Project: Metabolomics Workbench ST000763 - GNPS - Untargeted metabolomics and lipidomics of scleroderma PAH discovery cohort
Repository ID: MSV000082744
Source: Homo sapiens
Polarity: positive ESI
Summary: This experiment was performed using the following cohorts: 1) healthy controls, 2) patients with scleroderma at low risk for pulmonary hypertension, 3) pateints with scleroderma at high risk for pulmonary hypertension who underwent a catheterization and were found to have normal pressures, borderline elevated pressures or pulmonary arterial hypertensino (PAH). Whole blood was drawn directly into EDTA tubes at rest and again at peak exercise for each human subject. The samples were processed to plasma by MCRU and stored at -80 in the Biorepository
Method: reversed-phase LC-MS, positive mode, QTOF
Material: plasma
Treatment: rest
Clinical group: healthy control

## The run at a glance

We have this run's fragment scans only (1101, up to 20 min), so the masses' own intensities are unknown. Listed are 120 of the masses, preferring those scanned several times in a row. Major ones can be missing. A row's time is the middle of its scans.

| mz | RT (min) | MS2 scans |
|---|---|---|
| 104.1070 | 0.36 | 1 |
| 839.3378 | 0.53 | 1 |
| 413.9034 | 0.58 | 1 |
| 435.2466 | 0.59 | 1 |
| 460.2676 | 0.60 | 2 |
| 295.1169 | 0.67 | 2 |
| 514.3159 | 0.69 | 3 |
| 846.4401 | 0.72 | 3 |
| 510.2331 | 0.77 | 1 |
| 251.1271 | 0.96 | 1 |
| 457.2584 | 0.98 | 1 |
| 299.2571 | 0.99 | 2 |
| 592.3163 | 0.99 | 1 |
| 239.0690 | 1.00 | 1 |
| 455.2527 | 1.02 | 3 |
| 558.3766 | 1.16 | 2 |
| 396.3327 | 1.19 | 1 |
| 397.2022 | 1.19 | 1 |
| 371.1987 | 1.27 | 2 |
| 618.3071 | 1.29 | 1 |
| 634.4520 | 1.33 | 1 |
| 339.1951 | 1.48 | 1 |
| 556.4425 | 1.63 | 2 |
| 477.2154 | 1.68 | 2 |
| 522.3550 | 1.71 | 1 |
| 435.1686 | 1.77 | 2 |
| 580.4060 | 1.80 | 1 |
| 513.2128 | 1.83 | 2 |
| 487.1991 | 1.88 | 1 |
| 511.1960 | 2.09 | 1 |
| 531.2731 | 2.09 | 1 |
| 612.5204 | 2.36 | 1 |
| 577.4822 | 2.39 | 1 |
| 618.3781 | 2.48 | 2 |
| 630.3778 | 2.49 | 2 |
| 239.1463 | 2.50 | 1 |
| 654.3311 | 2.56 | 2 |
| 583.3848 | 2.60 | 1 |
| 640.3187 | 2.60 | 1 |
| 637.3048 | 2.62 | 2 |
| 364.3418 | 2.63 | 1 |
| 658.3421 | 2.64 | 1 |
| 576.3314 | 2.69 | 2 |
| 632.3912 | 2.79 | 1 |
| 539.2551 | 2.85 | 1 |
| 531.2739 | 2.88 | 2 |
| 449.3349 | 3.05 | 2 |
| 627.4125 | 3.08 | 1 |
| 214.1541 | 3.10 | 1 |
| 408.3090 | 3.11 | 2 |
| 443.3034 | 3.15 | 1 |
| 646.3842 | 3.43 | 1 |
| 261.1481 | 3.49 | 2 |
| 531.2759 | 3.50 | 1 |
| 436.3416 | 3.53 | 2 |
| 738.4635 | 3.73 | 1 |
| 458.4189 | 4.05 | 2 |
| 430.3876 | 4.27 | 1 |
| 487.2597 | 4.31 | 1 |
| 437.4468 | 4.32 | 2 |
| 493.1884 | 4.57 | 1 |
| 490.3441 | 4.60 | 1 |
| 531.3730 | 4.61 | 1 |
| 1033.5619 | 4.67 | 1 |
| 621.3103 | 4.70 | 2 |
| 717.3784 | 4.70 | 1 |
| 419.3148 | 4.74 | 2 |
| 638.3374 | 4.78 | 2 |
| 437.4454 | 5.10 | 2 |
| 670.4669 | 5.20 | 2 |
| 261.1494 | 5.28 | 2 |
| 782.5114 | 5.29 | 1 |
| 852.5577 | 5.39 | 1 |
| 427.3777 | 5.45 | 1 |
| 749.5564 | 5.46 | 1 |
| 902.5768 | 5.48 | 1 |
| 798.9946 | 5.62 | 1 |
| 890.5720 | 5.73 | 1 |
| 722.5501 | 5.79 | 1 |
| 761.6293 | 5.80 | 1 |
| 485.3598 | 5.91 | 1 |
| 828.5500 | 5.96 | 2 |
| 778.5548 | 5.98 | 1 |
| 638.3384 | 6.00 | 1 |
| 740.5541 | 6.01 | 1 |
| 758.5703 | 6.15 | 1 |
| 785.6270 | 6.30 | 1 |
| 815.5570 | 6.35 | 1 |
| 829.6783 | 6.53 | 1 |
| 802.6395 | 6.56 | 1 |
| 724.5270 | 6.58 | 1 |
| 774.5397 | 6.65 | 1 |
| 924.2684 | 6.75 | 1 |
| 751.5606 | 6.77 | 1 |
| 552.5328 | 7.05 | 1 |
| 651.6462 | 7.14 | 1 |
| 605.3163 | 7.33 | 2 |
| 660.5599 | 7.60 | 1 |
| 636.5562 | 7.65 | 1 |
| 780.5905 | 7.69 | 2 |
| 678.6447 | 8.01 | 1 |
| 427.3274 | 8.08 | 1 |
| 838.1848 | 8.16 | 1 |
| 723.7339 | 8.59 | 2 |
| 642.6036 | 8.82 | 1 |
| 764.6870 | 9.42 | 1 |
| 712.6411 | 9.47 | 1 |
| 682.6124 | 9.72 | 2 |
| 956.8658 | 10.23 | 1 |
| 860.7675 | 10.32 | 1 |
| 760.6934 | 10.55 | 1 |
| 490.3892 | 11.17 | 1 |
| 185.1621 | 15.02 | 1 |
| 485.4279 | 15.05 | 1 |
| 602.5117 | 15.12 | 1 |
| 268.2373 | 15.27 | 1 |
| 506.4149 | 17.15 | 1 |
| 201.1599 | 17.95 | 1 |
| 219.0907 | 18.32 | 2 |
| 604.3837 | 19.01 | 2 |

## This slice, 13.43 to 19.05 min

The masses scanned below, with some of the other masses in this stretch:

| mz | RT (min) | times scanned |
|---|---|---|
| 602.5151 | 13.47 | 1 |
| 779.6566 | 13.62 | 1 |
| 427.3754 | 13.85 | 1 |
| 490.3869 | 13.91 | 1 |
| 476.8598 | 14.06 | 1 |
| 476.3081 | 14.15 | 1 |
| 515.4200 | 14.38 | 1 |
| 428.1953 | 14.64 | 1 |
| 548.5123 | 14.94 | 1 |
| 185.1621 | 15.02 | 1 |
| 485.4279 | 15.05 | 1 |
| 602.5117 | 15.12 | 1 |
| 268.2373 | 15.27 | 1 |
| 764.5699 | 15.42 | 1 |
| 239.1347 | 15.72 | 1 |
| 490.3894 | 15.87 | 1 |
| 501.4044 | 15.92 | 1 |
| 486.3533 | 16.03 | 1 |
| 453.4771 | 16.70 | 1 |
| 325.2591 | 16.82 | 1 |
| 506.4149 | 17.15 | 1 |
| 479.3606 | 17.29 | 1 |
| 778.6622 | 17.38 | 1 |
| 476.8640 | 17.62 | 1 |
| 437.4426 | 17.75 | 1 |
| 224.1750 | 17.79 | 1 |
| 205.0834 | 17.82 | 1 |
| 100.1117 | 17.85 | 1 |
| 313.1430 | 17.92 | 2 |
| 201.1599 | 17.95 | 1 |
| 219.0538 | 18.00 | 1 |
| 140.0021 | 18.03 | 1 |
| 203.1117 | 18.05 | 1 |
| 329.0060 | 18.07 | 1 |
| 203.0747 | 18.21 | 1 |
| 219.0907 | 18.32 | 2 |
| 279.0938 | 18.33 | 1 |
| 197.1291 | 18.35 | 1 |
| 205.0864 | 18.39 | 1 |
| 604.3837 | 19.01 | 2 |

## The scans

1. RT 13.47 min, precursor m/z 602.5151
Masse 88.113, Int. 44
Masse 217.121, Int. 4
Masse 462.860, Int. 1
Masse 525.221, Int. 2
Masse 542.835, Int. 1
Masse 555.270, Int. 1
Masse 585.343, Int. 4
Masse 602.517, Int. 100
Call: Fragments with one fitting formula: 88.113 C5H14N+. Candidate ion formulas, none certain: C38H68NO4+ 0.43. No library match.

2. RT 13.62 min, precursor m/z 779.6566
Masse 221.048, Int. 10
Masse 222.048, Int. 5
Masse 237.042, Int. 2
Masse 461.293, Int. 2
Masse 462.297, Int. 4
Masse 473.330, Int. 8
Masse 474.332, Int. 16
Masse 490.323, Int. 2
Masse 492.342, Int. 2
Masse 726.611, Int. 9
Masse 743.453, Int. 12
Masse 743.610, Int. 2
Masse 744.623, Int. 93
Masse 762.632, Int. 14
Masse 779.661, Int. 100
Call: Mass differences fit NH3 to 762.632, H2O + NH3 to 744.623. No confident formula. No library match.

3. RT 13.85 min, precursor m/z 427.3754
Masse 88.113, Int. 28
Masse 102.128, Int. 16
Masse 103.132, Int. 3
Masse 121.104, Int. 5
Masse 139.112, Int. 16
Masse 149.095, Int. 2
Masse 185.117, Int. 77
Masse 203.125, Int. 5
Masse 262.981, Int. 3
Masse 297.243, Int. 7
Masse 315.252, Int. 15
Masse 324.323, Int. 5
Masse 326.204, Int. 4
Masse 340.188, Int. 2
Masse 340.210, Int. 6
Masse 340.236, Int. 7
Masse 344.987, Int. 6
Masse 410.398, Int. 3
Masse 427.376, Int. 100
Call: Fragments with one fitting formula: 102.128 C6H16N+, 88.113 C5H14N+. No confident formula. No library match.

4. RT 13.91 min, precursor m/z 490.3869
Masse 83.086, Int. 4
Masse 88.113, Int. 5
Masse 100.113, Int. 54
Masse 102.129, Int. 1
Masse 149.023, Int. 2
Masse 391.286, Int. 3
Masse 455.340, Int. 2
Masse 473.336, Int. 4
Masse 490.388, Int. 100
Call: Ion C30H52NO4+, likely [M+H]+ of C30H51NO4; structure open. Confidence 0.87.
Assigned peaks: 83.086 = C6H11+; 88.113 = C5H14N+; 100.113 = C6H14N+; 149.023 = C8H5O3+; 391.286 = C24H39O4+ (C6H13N lost); 490.388 = C30H52NO4+ precursor

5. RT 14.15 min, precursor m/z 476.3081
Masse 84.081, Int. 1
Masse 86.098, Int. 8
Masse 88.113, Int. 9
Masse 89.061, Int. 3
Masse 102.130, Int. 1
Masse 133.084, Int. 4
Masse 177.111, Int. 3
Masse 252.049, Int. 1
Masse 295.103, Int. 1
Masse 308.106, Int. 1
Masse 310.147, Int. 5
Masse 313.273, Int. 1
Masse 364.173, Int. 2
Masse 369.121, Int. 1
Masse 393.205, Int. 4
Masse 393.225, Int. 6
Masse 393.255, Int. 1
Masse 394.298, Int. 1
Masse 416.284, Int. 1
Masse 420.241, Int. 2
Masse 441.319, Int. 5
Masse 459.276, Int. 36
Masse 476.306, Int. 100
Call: Fragments with one fitting formula: 89.061 C4H9O2+, 88.113 C5H14N+. No confident formula. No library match.

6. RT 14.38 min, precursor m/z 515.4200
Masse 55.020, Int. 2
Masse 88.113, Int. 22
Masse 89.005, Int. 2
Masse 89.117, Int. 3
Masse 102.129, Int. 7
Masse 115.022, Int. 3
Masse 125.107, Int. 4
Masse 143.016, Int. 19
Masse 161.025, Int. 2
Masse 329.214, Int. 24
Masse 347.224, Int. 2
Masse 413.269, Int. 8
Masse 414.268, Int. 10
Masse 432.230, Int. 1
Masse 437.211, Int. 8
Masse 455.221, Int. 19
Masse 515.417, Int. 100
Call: Fragments with one fitting formula: 125.107 C7H13N2+, 102.129 C6H16N+, 88.113 C5H14N+. No confident formula. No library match.

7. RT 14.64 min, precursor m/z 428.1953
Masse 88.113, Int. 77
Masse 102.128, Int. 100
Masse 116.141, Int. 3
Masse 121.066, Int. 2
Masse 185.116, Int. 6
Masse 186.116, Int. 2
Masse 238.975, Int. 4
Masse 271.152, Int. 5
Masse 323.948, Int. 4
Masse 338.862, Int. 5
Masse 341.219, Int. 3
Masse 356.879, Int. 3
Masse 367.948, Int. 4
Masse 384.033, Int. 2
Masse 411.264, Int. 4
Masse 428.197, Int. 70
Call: Fragments with one fitting formula: 102.128 C6H16N+, 88.113 C5H14N+. No confident formula. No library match.

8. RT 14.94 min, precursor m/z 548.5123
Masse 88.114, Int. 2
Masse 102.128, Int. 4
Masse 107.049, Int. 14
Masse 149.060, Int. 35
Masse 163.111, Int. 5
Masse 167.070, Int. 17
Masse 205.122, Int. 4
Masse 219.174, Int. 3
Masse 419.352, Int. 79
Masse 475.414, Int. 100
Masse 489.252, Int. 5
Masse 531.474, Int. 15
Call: Candidate ion formulas, none certain: C34H66N3O2+ 0.08. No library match.

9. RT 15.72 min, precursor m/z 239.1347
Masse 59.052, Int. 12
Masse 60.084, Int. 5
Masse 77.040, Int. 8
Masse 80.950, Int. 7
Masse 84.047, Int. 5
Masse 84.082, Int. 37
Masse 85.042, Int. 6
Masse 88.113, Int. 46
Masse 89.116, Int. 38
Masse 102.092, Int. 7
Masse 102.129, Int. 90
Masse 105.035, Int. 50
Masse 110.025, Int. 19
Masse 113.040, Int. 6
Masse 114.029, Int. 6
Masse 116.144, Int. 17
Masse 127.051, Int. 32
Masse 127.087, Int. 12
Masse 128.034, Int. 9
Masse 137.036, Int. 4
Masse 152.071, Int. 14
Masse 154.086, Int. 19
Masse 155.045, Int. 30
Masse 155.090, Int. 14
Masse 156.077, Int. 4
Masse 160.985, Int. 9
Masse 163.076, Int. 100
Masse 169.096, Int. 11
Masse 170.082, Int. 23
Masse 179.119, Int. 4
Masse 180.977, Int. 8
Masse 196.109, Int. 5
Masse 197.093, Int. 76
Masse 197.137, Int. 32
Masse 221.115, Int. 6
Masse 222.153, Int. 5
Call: No confident formula. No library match.

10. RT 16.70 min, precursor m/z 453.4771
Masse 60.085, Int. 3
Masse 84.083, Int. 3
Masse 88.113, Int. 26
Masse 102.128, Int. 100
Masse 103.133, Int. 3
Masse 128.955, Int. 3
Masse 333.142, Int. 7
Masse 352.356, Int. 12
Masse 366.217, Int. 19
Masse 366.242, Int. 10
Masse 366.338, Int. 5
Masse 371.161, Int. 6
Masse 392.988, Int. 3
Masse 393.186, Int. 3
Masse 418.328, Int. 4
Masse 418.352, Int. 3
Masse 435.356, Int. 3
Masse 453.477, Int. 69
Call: Fragments with one fitting formula: 102.128 C6H16N+, 88.113 C5H14N+. Candidate ion formulas, none certain: C29H61N2O+ 0.25. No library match.

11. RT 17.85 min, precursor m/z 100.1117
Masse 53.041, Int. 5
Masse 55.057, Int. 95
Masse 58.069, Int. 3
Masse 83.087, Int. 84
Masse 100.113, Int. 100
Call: Composition C6H14N+; not identified further. This scan alone may not settle the call.

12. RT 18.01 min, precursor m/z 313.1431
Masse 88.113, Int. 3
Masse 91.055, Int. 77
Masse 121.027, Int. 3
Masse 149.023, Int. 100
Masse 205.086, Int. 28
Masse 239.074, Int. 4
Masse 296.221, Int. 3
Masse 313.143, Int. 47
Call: [M+H]+ of C19H20O4; probably Benzyl butyl phthalate, CCCCOC(=O)c1ccccc1C(=O)OCc1ccccc1 or a near isomer. Confidence 0.81.
Assigned peaks: 91.055 = C7H7+; 149.023 = C8H5O3+; 205.086 = C12H13O3+; 313.143 = C19H21O4+ precursor
Structure candidates for C19H20O4 [M+H]+, most likely first: Benzyl butyl phthalate, CCCCOC(=O)c1ccccc1C(=O)OCc1ccccc1, p=0.45; not listed, p=0.55

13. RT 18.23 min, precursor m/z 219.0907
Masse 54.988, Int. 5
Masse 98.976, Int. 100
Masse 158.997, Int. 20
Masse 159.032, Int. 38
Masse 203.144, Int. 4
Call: Reads as metal adduct ion. Confidence 0.71.

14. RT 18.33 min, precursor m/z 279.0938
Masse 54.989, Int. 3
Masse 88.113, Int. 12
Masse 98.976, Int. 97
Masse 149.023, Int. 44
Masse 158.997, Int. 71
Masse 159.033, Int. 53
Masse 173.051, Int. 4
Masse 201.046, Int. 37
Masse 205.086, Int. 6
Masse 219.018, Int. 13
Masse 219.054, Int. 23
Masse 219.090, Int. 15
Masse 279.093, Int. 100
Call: Composition C18H16OP+; not identified further. Much of the strong signal is not assigned to this ion.

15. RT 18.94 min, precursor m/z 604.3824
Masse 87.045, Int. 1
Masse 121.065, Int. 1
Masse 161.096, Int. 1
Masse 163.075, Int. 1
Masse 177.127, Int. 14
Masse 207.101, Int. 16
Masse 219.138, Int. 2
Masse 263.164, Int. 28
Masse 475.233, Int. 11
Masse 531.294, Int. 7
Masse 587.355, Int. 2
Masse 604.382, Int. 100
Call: Tentatively Cc1cc(CCC(=O)OCCOCCOCCOC(=O)CCc2cc(C)c(O)c(C(C)(C)C)c2)cc(C(C)(C)C)c1O (C34H50O8, [M+NH4]+). Confidence 0.68.
Assigned peaks: 121.065 = C8H9O+; 163.075 = C10H11O2+; 177.127 = C12H17O+; 207.101 = C12H15O3+; 219.138 = C14H19O2+; 263.164 = C16H23O3+; 475.233 = C26H35O8+; 531.294 = C30H43O8+ (C4H11N lost); 587.355 = C34H51O8+ (NH3 lost); 604.382 = C34H54NO8+ precursor
Structure candidates for C34H50O8 [M+NH4]+, most likely first: Cc1cc(CCC(=O)OCCOCCOCCOC(=O)CCc2cc(C)c(O)c(C(C)(C)C)c2)cc(C(C)(C)C)c1O, p=0.68; Cc1cc(O)c(C(C)(C)C)cc1CCC(=O)OCCOCCOCCOC(=O)CCc1cc(C(C)(C)C)c(O)cc1C, p=0.05; not listed, p=0.27

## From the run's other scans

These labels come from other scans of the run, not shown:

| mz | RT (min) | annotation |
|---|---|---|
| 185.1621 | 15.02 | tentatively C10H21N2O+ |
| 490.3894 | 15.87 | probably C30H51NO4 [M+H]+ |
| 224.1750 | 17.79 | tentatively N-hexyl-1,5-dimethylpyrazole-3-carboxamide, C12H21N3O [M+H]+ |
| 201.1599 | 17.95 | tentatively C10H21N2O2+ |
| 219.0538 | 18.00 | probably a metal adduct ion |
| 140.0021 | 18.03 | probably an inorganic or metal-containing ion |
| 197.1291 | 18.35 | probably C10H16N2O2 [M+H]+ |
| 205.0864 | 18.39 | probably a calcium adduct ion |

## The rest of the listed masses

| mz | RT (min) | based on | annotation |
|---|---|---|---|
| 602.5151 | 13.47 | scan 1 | unknown |
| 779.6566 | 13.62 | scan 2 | unknown |
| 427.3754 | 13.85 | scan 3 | unknown |
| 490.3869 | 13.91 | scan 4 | probably C30H51NO4 [M+H]+ |
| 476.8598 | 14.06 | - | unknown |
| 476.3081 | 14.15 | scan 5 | unknown |
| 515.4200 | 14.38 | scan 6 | unknown |
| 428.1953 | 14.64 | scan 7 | unknown |
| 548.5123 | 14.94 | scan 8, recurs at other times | unknown (perhaps background, or a peak's tail) |
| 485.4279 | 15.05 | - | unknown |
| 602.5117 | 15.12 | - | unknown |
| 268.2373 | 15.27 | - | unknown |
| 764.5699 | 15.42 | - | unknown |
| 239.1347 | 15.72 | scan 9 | unknown |
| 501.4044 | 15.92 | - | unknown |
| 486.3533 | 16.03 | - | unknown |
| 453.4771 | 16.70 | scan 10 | unknown |
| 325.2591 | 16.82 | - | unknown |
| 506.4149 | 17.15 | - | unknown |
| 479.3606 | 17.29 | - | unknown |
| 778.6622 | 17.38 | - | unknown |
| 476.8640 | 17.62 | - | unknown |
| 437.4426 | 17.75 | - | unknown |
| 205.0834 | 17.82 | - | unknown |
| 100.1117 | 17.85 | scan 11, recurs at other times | probably C6H14N+ (perhaps background, or a peak's tail) |
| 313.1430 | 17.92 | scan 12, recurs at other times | likely Benzyl butyl phthalate or an isomer, C19H20O4 [M+H]+, usually a lab contaminant (perhaps background, or a peak's tail) |
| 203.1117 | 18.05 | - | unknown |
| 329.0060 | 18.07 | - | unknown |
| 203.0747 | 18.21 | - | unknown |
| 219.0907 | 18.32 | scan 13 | probably a metal adduct ion |
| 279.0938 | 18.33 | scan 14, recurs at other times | probably C18H16OP+ (the spectrum may be mixed) (perhaps background, or a peak's tail) |
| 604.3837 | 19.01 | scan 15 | tentatively Cc1cc(CCC(=O)OCCOCCOCCOC(=O)CCc2cc(C)c(O)c(C(C)(C)C)c2)cc(C(C)(C)C)c1O, C34H50O8 [M+NH4]+, usually a lab contaminant |